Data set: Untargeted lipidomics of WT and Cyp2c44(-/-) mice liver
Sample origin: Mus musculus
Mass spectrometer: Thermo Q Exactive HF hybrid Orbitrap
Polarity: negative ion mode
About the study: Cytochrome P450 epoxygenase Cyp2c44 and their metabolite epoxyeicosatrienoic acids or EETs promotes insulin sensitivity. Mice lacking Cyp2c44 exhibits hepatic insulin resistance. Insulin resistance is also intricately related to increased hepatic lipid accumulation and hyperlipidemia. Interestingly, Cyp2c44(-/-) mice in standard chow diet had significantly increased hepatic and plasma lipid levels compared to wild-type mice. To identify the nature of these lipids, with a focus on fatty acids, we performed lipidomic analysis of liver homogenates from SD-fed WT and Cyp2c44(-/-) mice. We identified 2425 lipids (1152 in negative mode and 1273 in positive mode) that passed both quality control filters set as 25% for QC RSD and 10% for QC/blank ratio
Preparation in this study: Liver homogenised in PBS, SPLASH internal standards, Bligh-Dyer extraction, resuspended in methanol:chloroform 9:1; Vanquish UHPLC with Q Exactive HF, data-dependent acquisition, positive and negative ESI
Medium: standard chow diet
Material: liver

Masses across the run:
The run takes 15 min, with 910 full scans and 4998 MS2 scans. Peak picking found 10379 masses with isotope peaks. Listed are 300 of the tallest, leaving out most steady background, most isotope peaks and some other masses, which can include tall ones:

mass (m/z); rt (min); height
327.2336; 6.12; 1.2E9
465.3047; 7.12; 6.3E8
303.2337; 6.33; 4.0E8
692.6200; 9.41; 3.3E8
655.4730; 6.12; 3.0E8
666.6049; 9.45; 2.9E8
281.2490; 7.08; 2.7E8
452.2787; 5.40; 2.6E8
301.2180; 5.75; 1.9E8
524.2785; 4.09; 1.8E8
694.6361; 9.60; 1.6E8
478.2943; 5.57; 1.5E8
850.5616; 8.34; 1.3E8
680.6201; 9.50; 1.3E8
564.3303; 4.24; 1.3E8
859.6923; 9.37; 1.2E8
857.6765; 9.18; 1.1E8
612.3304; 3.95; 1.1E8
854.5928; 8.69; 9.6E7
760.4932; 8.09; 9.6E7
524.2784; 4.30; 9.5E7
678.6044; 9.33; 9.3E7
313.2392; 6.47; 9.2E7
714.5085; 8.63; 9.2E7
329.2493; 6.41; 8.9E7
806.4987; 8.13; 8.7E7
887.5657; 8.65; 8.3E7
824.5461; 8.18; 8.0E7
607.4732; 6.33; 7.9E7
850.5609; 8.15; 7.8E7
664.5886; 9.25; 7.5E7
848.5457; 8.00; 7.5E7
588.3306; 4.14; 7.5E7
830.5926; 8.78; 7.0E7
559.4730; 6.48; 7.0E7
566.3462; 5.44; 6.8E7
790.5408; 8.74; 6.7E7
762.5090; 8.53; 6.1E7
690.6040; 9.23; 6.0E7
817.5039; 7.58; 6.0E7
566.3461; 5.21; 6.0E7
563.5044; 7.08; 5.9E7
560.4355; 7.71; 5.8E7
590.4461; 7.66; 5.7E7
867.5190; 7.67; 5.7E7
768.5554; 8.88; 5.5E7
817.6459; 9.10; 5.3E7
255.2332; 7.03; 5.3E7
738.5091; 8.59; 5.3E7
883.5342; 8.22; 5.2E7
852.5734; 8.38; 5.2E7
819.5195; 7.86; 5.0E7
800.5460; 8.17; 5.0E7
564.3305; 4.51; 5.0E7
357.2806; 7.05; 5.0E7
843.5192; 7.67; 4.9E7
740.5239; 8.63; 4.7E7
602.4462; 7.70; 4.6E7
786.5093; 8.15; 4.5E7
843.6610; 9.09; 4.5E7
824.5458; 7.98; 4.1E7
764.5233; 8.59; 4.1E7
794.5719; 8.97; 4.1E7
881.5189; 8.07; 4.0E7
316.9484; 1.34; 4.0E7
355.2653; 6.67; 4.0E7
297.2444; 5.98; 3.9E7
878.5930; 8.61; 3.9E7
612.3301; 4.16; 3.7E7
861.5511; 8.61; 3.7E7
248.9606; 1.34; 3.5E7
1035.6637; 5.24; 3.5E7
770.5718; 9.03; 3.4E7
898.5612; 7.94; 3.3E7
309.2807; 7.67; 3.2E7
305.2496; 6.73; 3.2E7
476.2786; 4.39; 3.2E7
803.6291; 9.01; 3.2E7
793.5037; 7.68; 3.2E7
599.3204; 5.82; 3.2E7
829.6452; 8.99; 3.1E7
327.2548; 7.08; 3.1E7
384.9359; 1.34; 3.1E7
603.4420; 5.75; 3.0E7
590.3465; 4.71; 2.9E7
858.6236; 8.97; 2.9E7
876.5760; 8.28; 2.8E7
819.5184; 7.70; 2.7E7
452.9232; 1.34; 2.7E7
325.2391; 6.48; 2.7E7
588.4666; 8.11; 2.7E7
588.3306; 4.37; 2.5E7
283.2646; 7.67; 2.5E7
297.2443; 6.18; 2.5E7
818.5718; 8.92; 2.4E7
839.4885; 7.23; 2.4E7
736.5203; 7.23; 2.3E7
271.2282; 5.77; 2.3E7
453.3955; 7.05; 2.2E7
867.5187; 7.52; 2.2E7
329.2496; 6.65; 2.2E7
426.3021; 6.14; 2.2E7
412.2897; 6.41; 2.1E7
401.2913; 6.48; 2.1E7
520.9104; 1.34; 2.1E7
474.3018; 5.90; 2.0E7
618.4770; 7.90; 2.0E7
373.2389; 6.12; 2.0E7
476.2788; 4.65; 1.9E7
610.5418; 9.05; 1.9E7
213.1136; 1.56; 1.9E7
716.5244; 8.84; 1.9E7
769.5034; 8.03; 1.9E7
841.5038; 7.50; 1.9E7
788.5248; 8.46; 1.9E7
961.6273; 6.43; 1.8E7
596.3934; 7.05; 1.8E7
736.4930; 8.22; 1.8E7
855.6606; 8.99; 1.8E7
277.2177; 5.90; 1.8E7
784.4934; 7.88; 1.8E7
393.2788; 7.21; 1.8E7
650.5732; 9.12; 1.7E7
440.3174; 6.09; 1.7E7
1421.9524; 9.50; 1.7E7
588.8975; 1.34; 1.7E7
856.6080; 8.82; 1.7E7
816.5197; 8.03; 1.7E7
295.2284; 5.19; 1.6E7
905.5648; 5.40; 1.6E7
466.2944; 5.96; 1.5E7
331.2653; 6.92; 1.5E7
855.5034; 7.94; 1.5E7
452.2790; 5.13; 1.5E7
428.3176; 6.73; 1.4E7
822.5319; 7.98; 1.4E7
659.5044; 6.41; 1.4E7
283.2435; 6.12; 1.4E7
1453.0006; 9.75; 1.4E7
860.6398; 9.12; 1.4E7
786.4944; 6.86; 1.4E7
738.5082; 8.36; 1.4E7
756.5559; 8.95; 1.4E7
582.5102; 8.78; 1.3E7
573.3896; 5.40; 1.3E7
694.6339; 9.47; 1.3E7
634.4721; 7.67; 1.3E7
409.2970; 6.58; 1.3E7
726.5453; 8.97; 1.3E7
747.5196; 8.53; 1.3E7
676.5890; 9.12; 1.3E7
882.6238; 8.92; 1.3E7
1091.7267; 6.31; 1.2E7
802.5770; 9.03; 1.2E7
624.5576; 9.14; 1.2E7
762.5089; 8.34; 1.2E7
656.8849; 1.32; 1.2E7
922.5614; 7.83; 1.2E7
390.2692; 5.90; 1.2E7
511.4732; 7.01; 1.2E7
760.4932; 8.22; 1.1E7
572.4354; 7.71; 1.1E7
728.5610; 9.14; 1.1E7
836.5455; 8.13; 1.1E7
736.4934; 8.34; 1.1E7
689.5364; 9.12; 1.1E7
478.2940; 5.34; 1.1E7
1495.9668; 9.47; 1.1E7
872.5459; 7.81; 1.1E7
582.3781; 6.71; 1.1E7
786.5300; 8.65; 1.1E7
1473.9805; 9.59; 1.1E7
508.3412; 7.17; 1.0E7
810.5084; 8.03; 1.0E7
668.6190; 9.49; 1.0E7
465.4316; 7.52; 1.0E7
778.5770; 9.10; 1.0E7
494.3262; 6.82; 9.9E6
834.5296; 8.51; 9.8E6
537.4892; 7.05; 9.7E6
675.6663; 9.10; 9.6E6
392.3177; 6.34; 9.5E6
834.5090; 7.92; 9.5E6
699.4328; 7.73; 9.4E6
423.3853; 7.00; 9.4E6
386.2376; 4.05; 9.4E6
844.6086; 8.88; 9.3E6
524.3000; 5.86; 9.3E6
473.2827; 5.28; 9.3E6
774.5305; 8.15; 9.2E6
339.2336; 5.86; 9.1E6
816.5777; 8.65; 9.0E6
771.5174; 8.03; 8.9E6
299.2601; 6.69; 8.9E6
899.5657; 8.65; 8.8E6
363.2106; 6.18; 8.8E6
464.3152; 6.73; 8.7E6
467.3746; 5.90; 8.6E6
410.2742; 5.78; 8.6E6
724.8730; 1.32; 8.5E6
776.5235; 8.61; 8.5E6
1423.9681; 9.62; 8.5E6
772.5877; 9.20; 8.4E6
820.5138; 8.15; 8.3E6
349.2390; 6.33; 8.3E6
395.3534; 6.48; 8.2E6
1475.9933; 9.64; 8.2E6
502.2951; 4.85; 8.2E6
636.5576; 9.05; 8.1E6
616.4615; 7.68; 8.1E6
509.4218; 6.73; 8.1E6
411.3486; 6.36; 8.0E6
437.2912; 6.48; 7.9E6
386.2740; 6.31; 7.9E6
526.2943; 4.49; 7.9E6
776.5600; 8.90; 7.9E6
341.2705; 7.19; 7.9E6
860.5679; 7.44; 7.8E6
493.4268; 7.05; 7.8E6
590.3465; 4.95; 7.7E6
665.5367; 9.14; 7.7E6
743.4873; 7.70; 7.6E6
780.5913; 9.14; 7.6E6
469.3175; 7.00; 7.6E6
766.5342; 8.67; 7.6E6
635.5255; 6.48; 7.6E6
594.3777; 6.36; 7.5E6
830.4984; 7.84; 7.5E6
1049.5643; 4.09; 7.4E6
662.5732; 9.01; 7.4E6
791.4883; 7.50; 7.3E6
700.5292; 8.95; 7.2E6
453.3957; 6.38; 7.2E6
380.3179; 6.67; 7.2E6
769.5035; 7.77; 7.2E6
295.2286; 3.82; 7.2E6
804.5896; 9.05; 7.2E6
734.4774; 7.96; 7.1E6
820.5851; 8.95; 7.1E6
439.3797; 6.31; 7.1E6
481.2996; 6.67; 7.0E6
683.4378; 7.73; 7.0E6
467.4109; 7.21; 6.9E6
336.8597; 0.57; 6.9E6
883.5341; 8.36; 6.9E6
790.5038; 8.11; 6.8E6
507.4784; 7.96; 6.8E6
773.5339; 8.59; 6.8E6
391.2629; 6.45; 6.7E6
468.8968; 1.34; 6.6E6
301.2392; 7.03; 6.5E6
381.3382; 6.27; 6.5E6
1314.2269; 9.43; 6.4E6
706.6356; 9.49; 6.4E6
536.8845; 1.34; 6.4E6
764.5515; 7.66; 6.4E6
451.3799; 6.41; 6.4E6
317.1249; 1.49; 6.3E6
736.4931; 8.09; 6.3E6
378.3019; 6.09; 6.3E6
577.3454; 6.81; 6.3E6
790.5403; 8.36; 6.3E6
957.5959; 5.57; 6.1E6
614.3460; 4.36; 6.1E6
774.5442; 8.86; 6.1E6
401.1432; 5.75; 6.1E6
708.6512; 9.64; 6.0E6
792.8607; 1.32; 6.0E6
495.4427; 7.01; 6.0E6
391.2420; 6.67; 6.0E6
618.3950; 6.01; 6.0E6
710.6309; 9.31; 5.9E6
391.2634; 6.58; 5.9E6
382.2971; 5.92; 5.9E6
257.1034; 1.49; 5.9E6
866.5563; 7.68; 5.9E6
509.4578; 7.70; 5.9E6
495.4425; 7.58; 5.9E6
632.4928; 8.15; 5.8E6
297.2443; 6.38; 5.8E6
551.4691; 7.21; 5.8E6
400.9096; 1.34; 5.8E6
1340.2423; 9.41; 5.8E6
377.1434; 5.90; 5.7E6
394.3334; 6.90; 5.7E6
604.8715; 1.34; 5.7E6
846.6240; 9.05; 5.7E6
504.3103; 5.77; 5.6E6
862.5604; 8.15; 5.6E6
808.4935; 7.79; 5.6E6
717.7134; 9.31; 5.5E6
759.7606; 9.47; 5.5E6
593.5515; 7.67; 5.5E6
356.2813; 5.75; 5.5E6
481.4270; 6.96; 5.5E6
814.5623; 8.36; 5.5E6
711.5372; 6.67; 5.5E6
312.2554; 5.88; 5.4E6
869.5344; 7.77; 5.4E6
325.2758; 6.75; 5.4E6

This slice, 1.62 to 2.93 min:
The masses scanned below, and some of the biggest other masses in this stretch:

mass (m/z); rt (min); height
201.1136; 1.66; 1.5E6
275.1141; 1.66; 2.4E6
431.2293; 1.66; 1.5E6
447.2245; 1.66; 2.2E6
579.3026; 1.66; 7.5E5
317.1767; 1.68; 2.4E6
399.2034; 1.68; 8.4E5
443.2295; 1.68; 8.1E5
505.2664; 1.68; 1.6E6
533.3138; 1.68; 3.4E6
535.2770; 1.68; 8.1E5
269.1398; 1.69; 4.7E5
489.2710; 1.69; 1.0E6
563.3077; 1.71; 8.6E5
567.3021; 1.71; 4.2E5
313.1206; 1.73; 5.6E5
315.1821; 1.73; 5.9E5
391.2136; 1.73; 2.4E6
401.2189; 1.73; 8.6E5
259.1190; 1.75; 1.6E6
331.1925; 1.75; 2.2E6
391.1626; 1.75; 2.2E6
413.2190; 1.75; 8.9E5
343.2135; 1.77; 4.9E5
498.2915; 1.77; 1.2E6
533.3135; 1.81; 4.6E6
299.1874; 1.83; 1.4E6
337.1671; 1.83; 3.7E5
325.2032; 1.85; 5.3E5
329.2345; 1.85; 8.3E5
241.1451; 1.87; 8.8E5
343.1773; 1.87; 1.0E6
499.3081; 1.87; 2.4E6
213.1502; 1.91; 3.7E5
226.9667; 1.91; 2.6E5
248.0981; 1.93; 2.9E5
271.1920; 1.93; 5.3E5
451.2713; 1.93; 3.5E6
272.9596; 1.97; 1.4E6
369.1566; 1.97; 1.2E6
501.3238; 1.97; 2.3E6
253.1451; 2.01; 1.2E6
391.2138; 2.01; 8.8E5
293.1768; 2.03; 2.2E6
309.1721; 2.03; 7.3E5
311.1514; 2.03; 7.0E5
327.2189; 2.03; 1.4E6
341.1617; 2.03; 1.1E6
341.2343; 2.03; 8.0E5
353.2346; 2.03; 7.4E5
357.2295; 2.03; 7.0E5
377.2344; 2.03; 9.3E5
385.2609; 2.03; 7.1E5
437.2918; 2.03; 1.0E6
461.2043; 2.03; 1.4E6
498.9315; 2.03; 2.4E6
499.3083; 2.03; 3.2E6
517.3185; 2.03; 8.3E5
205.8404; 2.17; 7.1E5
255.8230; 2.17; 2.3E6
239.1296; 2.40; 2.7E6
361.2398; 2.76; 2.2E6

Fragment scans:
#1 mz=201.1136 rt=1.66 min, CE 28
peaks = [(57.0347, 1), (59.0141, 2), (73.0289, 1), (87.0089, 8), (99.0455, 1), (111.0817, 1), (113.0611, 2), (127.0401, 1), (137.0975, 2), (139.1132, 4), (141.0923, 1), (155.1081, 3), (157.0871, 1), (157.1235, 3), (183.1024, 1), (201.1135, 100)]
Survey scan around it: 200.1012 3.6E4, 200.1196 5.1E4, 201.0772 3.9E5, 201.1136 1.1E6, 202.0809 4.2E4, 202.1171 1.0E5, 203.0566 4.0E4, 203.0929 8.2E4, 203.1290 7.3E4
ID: Ion formula C10H17O4-; adduct and structure open.
Annotated peaks: m/z 57.0347 C3H5O-; m/z 59.0141 C2H3O2-; m/z 73.0289 C3H5O2-; m/z 87.0089 C3H3O3-; m/z 99.0455 C5H7O2-; m/z 111.0817 C7H11O- loss of C3H6O3; m/z 113.0611 C6H9O2- loss of C4H8O2; m/z 127.0401 C6H7O3- loss of C4H10O; m/z 137.0975 C9H13O- loss of CH2O2 + H2O; m/z 139.1132 C9H15O- loss of CH2O3; m/z 141.0923 C8H13O2- loss of C2H4O2; m/z 155.1081 C9H15O2- loss of CH2O2; m/z 157.0871 C8H13O3- loss of C2H4O; m/z 157.1235 C9H17O2- loss of CO2; m/z 183.1024 C10H15O3- loss of H2O; m/z 201.1135 C10H17O4- (precursor)

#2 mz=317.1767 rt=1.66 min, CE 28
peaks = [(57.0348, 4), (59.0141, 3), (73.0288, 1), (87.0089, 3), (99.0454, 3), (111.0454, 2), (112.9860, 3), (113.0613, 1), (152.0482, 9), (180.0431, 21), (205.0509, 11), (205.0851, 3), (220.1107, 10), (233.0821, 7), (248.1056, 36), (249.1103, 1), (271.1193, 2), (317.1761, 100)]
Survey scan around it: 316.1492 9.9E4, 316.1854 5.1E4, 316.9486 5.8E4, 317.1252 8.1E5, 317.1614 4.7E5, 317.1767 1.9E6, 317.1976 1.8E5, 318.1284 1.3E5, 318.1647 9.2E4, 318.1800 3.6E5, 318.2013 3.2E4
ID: Likely formula C19H26O4 ([M-H]-, ion C19H25O4-).
Annotated peaks: m/z 57.0348 C3H5O-; m/z 59.0141 C2H3O2-; m/z 87.0089 C3H3O3-; m/z 99.0454 C5H7O2-; m/z 111.0454 C6H7O2-; m/z 152.0482 C8H8O3-•; m/z 180.0431 C9H8O4-•; m/z 205.0509 C11H9O4-; m/z 220.1107 C13H16O3-•; m/z 233.0821 C13H13O4- loss of C6H12; m/z 248.1056 C14H16O4-•; m/z 317.1761 C19H25O4- (precursor)
Chance of each structure for C19H26O4 [M-H]-: Cohulupone, CC(C)=CCC1(CC=C(C)C)C(=O)C(=O)C(C(=O)C(C)C)C1=O: 49%; none of these: 51%

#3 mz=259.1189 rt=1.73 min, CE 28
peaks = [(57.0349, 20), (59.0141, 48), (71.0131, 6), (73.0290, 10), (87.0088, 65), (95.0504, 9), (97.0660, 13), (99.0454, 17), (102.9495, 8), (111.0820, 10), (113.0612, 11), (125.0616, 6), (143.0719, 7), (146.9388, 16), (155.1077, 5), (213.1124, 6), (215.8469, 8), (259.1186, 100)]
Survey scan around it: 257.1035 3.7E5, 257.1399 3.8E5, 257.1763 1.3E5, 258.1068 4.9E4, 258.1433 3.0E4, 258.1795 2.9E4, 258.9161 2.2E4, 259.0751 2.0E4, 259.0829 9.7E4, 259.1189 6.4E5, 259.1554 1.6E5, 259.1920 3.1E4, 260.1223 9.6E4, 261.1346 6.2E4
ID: Ion formula C12H19O6-; adduct and structure open.
Annotated peaks: m/z 57.0349 C3H5O-; m/z 59.0141 C2H3O2-; m/z 71.0131 C3H3O2-; m/z 73.0290 C3H5O2-; m/z 87.0088 C3H3O3-; m/z 95.0504 C6H7O-; m/z 97.0660 C6H9O-; m/z 99.0454 C5H7O2-; m/z 111.0820 C7H11O-; m/z 113.0612 C6H9O2-; m/z 125.0616 C7H9O2-; m/z 143.0719 C7H11O3-; m/z 155.1077 C9H15O2-; m/z 259.1186 C12H19O6- (precursor)

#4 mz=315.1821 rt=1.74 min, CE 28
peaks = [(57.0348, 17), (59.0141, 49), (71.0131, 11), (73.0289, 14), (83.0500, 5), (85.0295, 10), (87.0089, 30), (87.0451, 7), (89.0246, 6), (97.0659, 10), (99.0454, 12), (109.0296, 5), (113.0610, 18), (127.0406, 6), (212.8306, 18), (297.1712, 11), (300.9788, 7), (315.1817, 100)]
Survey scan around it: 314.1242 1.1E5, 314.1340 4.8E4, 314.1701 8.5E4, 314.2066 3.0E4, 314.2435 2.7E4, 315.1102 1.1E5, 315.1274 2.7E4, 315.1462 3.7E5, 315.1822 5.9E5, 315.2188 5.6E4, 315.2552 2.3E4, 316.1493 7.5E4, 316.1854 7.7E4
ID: Ion formula C16H27O6-; adduct and structure open.
Annotated peaks: m/z 57.0348 C3H5O-; m/z 59.0141 C2H3O2-; m/z 71.0131 C3H3O2-; m/z 73.0289 C3H5O2-; m/z 83.0500 C5H7O-; m/z 85.0295 C4H5O2-; m/z 87.0089 C3H3O3-; m/z 87.0451 C4H7O2-; m/z 89.0246 C3H5O3-; m/z 97.0659 C6H9O-; m/z 99.0454 C5H7O2-; m/z 109.0296 C6H5O2-; m/z 113.0610 C6H9O2-; m/z 127.0406 C6H7O3-; m/z 297.1712 C16H25O5- loss of H2O; m/z 315.1817 C16H27O6- (precursor)

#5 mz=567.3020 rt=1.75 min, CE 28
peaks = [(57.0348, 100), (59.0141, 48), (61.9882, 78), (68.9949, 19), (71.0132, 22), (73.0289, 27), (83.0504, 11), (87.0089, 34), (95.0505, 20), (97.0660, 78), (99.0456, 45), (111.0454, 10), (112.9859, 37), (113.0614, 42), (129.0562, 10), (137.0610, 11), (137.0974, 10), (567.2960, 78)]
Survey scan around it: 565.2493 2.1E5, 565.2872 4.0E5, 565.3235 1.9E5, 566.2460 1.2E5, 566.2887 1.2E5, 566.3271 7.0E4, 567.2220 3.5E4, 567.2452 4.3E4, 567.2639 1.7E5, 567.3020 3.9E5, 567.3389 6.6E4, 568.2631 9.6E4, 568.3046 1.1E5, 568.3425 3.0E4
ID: Small ions: 137.0974 C9H13O-, 129.0562 C6H9O3-, 113.0614 C6H9O2-, 111.0454 C6H7O2-, 99.0456 C5H7O2-, 97.0660 C6H9O-, 95.0505 C6H7O-, 87.0089 C3H3O3-, 83.0504 C5H7O-, 59.0141 C2H3O2-, 57.0348 C3H5O-. Ranked ion formulas (unconfirmed): C31H43N4O4S-, score 0.10. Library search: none.

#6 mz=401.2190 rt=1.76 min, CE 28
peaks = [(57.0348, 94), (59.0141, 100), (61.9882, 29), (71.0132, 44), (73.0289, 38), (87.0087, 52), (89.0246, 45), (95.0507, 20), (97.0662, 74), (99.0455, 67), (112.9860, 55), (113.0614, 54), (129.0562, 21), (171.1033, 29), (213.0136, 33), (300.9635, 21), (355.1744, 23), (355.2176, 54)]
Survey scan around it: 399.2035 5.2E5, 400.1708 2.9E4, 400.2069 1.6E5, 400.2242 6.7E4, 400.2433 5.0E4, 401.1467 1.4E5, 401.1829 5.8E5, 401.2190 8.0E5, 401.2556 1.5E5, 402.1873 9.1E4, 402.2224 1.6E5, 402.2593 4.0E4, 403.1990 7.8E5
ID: Ion formula C20H33O8-; adduct and structure open.
Annotated peaks: m/z 57.0348 C3H5O-; m/z 59.0141 C2H3O2-; m/z 71.0132 C3H3O2-; m/z 73.0289 C3H5O2-; m/z 87.0087 C3H3O3-; m/z 89.0246 C3H5O3-; m/z 95.0507 C6H7O-; m/z 97.0662 C6H9O-; m/z 99.0455 C5H7O2-; m/z 113.0614 C6H9O2-; m/z 129.0562 C6H9O3-; m/z 171.1033 C9H15O3-

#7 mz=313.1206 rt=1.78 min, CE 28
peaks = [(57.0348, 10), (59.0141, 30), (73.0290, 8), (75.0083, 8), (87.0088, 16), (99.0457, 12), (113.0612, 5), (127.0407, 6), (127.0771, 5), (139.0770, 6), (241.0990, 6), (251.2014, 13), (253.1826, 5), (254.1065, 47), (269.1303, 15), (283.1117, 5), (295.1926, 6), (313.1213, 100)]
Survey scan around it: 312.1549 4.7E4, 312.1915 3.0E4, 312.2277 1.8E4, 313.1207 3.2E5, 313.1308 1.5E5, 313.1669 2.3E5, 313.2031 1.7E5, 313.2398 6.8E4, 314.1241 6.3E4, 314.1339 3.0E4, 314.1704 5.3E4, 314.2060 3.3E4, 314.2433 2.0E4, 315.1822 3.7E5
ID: Neutral losses: CO2 to 269.1303. Small ions: 139.0770 C8H11O2-, 127.0771 C7H11O2-, 127.0407 C6H7O3-, 113.0612 C6H9O2-, 99.0457 C5H7O2-, 87.0088 C3H3O3-, 75.0083 C2H3O3-, 73.0290 C3H5O2-, 59.0141 C2H3O2-, 57.0348 C3H5O-. Ranked ion formulas (unconfirmed): C17H17N2O4-, score 0.20. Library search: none. The spectrum may be mixed.

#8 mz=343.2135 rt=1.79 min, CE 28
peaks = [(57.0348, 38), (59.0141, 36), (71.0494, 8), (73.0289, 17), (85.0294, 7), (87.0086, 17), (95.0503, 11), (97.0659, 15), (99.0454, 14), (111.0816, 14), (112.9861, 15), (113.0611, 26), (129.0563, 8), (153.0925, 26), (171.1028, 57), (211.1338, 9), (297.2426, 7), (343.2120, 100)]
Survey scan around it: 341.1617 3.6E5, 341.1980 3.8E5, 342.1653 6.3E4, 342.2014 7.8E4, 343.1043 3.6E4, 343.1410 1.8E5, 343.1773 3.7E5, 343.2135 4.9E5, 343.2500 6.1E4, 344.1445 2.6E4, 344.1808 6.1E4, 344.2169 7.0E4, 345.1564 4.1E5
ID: Ion formula C18H31O6-; adduct and structure open.
Annotated peaks: m/z 57.0348 C3H5O-; m/z 59.0141 C2H3O2-; m/z 71.0494 C4H7O-; m/z 73.0289 C3H5O2-; m/z 85.0294 C4H5O2-; m/z 87.0086 C3H3O3-; m/z 95.0503 C6H7O-; m/z 97.0659 C6H9O-; m/z 99.0454 C5H7O2-; m/z 111.0816 C7H11O-; m/z 113.0611 C6H9O2-; m/z 129.0563 C6H9O3-; m/z 153.0925 C9H13O2-; m/z 171.1028 C9H15O3-; m/z 211.1338 C12H19O3-; m/z 343.2120 C18H31O6- (precursor)

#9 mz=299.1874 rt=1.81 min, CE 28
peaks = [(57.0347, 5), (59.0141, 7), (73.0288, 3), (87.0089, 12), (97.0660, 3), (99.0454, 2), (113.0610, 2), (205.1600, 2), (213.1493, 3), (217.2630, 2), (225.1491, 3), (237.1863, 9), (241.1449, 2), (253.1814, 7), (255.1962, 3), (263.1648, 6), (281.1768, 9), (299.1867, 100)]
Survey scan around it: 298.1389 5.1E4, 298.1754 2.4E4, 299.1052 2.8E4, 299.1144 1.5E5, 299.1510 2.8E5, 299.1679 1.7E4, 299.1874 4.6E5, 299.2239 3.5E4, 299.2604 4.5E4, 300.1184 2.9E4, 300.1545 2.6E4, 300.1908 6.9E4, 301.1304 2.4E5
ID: Ion formula C16H27O5-; adduct and structure open.
Annotated peaks: m/z 57.0347 C3H5O-; m/z 59.0141 C2H3O2-; m/z 73.0288 C3H5O2-; m/z 87.0089 C3H3O3-; m/z 97.0660 C6H9O-; m/z 99.0454 C5H7O2-; m/z 113.0610 C6H9O2-; m/z 205.1600 C14H21O- loss of C2H6O4; m/z 213.1493 C12H21O3- loss of C4H6O2; m/z 225.1491 C13H21O3- loss of C3H6O2; m/z 237.1863 C15H25O2- loss of CH2O3; m/z 241.1449 C13H21O4- loss of C3H6O; m/z 253.1814 C15H25O3- loss of CH2O2; m/z 255.1962 C15H27O3- loss of CO2; m/z 263.1648 C16H23O3- loss of 2 H2O; m/z 281.1768 C16H25O4- loss of H2O; m/z 299.1867 C16H27O5- (precursor)

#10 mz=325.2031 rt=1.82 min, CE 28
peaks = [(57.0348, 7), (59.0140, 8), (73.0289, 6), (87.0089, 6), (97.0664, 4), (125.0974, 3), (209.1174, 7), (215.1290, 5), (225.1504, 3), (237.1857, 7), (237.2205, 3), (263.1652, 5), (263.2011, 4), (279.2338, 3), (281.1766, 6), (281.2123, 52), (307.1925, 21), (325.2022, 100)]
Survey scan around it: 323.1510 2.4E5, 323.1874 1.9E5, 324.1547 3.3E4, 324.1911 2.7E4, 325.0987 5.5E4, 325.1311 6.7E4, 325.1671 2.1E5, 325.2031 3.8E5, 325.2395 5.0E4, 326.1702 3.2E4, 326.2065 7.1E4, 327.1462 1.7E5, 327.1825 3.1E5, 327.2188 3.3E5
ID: Likely formula C18H30O5 ([M-H]-, ion C18H29O5-). The spectrum may be mixed.
Annotated peaks: m/z 57.0348 C3H5O-; m/z 59.0140 C2H3O2-; m/z 73.0289 C3H5O2-; m/z 87.0089 C3H3O3-; m/z 97.0664 C6H9O-; m/z 125.0974 C8H13O-; m/z 215.1290 C11H19O4-; m/z 225.1504 C13H21O3-; m/z 237.1857 C15H25O2- loss of C3H4O3; m/z 263.1652 C16H23O3- loss of C2H6O2; m/z 263.2011 C17H27O2- loss of CH2O3; m/z 281.1766 C16H25O4- loss of C2H4O; m/z 281.2123 C17H29O3- loss of CO2; m/z 307.1925 C18H27O4- loss of H2O; m/z 325.2022 C18H29O5- (precursor)

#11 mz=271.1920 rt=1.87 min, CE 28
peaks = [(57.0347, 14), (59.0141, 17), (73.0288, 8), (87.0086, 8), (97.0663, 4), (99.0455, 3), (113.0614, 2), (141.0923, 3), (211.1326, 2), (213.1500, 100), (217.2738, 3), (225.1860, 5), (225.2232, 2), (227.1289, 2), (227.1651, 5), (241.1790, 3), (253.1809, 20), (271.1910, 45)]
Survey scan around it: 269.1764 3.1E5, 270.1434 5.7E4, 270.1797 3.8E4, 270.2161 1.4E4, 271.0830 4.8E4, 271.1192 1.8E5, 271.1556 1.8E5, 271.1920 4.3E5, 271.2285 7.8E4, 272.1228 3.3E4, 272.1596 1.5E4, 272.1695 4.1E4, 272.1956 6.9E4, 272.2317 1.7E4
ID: Ion formula C15H27O4-; adduct and structure open.
Annotated peaks: m/z 57.0347 C3H5O-; m/z 59.0141 C2H3O2-; m/z 73.0288 C3H5O2-; m/z 87.0086 C3H3O3-; m/z 97.0663 C6H9O-; m/z 213.1500 C12H21O3- loss of C3H6O; m/z 225.1860 C14H25O2- loss of CH2O2; m/z 227.1651 C13H23O3- loss of C2H4O; m/z 253.1809 C15H25O3- loss of H2O; m/z 271.1910 C15H27O4- (precursor)

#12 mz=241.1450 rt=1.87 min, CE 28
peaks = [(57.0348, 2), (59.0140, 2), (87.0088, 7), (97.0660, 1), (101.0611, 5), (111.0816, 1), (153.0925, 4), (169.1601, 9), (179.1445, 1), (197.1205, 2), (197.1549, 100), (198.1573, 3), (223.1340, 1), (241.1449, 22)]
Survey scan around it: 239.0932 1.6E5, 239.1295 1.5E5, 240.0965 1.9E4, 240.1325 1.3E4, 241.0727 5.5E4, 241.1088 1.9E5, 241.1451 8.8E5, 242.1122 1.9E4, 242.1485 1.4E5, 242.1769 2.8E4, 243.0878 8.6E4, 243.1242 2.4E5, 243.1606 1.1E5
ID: Ion formula C13H21O4-; adduct and structure open.
Annotated peaks: m/z 87.0088 C3H3O3-; m/z 101.0611 C5H9O2-; m/z 153.0925 C9H13O2- loss of C4H8O2; m/z 169.1601 C11H21O- loss of C2O3; m/z 197.1549 C12H21O2- loss of CO2; m/z 241.1449 C13H21O4- (precursor)

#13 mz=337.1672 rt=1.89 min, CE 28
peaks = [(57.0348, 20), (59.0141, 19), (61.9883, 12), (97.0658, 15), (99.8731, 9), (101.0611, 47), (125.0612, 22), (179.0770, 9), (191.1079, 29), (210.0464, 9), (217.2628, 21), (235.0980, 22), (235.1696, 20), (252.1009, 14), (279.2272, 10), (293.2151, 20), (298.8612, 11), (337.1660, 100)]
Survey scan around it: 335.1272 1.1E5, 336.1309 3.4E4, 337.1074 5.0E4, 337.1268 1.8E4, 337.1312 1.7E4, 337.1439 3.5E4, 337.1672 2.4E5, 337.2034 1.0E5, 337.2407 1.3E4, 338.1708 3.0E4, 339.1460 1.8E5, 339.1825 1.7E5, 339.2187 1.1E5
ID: Ion formula probably C18H25O6-. A better scan would help confirm this. The spectrum may be mixed.
Annotated peaks: m/z 57.0348 C3H5O-; m/z 59.0141 C2H3O2-; m/z 97.0658 C6H9O-; m/z 101.0611 C5H9O2-; m/z 125.0612 C7H9O2-; m/z 191.1079 C12H15O2-; m/z 235.0980 C13H15O4-; m/z 252.1009 C13H16O5-•; m/z 337.1660 C18H25O6- (precursor)

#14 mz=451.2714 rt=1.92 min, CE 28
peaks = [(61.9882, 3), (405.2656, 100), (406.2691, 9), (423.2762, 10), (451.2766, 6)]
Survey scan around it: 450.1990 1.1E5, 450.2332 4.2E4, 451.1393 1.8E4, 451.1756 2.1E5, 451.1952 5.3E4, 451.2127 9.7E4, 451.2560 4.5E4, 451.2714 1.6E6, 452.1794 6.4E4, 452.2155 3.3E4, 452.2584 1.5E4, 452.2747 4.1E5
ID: Ion formula C25H39O7-; adduct and structure open. Likely class: Steroids and steroid derivatives.
Annotated peaks: m/z 405.2656 C24H37O5- loss of CH2O2; m/z 423.2762 C24H39O6- loss of CO

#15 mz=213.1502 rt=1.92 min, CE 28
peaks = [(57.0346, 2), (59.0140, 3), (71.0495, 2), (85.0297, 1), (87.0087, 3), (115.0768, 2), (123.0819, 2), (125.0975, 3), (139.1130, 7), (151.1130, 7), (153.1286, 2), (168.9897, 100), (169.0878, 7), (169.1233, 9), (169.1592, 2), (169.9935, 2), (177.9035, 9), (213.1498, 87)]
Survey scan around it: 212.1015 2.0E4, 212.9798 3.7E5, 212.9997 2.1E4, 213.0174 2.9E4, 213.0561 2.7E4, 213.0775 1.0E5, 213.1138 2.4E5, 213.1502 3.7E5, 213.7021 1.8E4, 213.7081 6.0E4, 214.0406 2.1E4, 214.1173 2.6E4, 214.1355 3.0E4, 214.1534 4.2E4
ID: Ion formula C12H21O3-; adduct and structure open. The spectrum may be mixed.

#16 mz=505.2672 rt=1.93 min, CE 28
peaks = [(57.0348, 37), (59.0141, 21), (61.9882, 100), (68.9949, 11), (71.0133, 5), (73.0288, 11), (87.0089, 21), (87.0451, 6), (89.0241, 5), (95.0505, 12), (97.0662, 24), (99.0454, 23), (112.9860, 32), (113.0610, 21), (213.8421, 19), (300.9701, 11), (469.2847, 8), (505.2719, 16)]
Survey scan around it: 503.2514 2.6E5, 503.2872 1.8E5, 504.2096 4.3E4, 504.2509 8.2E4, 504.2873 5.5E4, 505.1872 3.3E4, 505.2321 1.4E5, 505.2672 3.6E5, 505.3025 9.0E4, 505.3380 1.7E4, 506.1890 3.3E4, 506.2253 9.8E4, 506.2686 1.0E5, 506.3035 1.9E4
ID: Small ions: 113.0610 C6H9O2-, 99.0454 C5H7O2-, 97.0662 C6H9O-, 95.0505 C6H7O-, 87.0451 C4H7O2-, 87.0089 C3H3O3-, 59.0141 C2H3O2-, 57.0348 C3H5O-. Formula: undetermined. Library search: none.

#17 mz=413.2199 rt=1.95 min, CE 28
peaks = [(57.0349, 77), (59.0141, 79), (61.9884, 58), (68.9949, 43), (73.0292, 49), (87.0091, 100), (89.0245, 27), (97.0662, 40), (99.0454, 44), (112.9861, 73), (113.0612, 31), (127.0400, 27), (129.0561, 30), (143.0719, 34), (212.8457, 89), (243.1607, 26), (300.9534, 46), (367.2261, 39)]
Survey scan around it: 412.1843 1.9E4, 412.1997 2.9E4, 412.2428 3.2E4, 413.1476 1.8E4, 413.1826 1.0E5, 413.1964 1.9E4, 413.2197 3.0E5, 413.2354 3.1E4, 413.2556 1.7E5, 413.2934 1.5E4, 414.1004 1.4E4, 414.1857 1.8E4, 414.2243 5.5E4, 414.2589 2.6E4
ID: Ion formula probably C21H33O8-. This ion alone may not settle the call. The spectrum may be mixed.
Annotated peaks: m/z 57.0349 C3H5O-; m/z 59.0141 C2H3O2-; m/z 73.0292 C3H5O2-; m/z 87.0091 C3H3O3-; m/z 89.0245 C3H5O3-; m/z 97.0662 C6H9O-; m/z 99.0454 C5H7O2-; m/z 113.0612 C6H9O2-; m/z 127.0400 C6H7O3-; m/z 129.0561 C6H9O3-; m/z 143.0719 C7H11O3-; m/z 243.1607 C13H23O4-

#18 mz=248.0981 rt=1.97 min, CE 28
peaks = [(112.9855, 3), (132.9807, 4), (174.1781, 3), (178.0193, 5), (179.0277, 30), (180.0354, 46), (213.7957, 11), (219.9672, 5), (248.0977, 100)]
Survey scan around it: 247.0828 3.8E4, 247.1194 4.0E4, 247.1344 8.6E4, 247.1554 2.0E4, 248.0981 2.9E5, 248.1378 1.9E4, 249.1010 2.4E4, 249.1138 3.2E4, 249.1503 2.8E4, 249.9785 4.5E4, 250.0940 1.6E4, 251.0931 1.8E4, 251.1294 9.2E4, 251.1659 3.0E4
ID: Likely formula C11H15N5S ([M-H]-, ion C11H14N5S-). Likely class: Imidazopyrimidines.
Annotated peaks: m/z 178.0193 C6H4N5S- loss of C5H10; m/z 179.0277 C6H5N5S-•; m/z 180.0354 C6H6N5S- loss of C5H8; m/z 248.0977 C11H14N5S- (precursor)
Chance of each structure for C11H15N5S [M-H]-: N-(3-methylbut-2-enyl)-2-methylsulfanyl-7H-purin-6-amine, CSc1nc(NCC=C(C)C)c2[nH]cnc2n1: 43%; N-(3-methylbut-2-enyl)-8-methylsulfanyl-7H-purin-6-amine, CSc1nc2ncnc(NCC=C(C)C)c2[nH]1: 9%; none of these: 48%

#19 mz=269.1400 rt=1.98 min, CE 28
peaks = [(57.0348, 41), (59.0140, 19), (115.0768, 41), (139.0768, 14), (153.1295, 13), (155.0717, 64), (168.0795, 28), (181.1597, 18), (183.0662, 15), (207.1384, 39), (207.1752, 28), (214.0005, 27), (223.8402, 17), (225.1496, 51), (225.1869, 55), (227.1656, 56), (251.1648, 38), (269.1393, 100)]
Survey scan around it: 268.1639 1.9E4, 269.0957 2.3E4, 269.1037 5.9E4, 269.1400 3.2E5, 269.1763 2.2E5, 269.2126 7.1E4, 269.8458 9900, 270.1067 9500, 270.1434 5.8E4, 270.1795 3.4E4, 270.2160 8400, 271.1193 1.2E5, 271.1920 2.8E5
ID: Ion formula probably C14H21O5-. A better scan would help confirm this. The spectrum may be mixed.
Annotated peaks: m/z 57.0348 C3H5O-; m/z 59.0140 C2H3O2-; m/z 115.0768 C6H11O2-; m/z 139.0768 C8H11O2-; m/z 153.1295 C10H17O-; m/z 155.0717 C8H11O3-; m/z 168.0795 C9H12O3-•; m/z 181.1597 C12H21O- loss of C2O4; m/z 183.0662 C9H11O4- loss of C5H10O; m/z 207.1384 C13H19O2- loss of CH2O3; m/z 225.1496 C13H21O3- loss of CO2; m/z 269.1393 C14H21O5- (precursor)

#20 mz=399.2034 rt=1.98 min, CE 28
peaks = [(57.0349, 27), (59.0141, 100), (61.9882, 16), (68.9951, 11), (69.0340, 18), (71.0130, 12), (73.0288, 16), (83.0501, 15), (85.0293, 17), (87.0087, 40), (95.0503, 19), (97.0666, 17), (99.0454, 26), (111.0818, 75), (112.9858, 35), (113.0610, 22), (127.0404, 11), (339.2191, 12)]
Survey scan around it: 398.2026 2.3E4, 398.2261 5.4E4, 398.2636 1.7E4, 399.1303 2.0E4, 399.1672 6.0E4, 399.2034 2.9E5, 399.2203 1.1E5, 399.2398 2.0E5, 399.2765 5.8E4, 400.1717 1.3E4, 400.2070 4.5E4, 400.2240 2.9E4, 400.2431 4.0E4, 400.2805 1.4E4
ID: Small ions: 127.0404 C6H7O3-, 113.0610 C6H9O2-, 111.0818 C7H11O-, 99.0454 C5H7O2-, 97.0666 C6H9O-, 95.0503 C6H7O-, 87.0087 C3H3O3-, 85.0293 C4H5O2-, 83.0501 C5H7O-, 59.0141 C2H3O2-, 57.0349 C3H5O-. Formula: undetermined. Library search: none. The spectrum may be mixed.

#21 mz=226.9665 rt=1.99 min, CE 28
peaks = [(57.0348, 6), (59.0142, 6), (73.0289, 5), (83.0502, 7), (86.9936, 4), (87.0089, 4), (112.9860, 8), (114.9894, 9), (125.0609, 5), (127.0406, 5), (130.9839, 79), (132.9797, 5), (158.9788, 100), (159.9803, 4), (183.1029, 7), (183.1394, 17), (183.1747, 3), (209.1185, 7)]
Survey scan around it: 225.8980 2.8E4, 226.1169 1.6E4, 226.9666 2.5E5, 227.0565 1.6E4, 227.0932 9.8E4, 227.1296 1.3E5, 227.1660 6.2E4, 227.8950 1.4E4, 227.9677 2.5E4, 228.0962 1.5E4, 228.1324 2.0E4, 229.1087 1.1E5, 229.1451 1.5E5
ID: Formula: undetermined. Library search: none. The spectrum may be mixed.

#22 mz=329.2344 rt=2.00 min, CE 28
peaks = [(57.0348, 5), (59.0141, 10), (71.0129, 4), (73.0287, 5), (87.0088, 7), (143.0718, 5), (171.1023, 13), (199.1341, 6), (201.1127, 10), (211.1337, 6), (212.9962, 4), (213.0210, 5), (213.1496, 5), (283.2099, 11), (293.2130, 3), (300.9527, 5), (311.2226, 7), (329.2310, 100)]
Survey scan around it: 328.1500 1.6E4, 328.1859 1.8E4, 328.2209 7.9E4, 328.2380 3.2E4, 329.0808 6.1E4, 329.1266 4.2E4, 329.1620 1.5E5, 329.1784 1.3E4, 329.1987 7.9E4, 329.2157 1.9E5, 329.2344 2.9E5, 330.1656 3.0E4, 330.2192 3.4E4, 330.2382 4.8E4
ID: Small ions: 143.0718 C7H11O3-, 87.0088 C3H3O3-, 59.0141 C2H3O2-, 57.0348 C3H5O-. Formula: undetermined. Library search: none. The spectrum may be mixed.

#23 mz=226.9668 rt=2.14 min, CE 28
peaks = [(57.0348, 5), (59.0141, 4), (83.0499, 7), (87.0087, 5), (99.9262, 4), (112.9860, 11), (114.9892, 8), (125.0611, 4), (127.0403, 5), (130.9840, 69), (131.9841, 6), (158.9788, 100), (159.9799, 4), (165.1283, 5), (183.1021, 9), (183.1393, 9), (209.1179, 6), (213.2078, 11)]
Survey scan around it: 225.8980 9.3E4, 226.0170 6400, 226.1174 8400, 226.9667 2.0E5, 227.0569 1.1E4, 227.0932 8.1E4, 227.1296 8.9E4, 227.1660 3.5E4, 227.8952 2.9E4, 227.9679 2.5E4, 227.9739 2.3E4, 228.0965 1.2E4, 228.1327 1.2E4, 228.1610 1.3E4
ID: Formula: undetermined. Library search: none. The spectrum may be mixed.

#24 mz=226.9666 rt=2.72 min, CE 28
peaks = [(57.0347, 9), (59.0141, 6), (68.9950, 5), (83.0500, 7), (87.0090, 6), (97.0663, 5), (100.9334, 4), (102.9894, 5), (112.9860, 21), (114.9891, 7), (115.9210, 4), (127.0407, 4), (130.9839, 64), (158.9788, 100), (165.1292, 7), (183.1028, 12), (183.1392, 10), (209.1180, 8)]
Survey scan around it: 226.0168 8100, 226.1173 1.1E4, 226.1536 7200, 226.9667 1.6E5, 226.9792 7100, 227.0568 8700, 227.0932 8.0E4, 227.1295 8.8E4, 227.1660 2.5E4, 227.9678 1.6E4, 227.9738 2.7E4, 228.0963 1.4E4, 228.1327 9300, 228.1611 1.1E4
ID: Formula: undetermined. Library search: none. The spectrum may be mixed.

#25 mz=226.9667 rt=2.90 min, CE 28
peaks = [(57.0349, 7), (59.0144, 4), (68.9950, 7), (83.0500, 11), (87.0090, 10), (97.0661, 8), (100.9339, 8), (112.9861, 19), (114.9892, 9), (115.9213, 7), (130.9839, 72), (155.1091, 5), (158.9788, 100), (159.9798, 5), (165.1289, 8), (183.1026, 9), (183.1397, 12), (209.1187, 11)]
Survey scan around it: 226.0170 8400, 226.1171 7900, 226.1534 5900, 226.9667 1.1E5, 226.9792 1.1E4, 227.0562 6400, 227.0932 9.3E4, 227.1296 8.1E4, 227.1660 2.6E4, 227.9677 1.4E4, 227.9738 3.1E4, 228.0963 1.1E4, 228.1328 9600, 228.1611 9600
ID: Formula: undetermined. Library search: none. The spectrum may be mixed.

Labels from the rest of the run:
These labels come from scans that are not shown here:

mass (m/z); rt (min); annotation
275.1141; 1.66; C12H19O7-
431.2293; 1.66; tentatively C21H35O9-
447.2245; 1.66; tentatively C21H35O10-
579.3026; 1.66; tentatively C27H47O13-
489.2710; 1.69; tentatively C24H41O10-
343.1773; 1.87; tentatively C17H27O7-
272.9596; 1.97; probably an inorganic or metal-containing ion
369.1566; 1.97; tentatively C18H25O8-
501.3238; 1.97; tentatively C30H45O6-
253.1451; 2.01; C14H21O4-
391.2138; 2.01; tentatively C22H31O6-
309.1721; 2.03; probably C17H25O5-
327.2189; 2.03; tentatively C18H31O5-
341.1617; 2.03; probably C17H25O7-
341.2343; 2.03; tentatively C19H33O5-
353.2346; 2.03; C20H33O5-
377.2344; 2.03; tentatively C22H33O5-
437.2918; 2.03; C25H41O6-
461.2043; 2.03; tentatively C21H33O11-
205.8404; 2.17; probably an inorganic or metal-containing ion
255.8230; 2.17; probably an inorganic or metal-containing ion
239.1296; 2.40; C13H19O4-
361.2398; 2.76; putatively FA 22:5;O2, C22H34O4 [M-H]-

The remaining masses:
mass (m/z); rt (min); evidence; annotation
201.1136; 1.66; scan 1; C10H17O4-
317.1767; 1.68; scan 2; probably C19H26O4 [M-H]-
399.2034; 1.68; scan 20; unlabelled
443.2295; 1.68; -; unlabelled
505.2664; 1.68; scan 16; unlabelled
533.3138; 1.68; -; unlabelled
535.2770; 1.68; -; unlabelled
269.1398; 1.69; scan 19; tentatively C14H21O5- (the spectrum may be mixed)
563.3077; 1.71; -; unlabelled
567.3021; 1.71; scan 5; unlabelled
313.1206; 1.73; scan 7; unlabelled
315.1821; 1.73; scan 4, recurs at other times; C16H27O6- (perhaps background, or a peak's tail)
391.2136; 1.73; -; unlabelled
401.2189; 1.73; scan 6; C20H33O8-
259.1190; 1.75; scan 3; C12H19O6-
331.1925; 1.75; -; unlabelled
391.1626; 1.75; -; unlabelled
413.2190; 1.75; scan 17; tentatively C21H33O8- (the spectrum may be mixed)
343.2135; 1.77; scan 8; C18H31O6-
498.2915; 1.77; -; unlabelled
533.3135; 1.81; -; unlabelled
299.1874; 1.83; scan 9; C16H27O5-
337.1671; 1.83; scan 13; tentatively C18H25O6- (the spectrum may be mixed)
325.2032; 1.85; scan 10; probably C18H30O5 [M-H]- (the spectrum may be mixed)
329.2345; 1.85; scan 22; unlabelled
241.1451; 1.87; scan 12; C13H21O4-
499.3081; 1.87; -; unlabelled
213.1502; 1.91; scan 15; probably C12H21O3- (the spectrum may be mixed)
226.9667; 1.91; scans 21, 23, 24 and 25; unlabelled
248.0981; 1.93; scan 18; probably C11H15N5S [M-H]-
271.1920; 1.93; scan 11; C15H27O4-
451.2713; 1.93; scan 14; C25H39O7-
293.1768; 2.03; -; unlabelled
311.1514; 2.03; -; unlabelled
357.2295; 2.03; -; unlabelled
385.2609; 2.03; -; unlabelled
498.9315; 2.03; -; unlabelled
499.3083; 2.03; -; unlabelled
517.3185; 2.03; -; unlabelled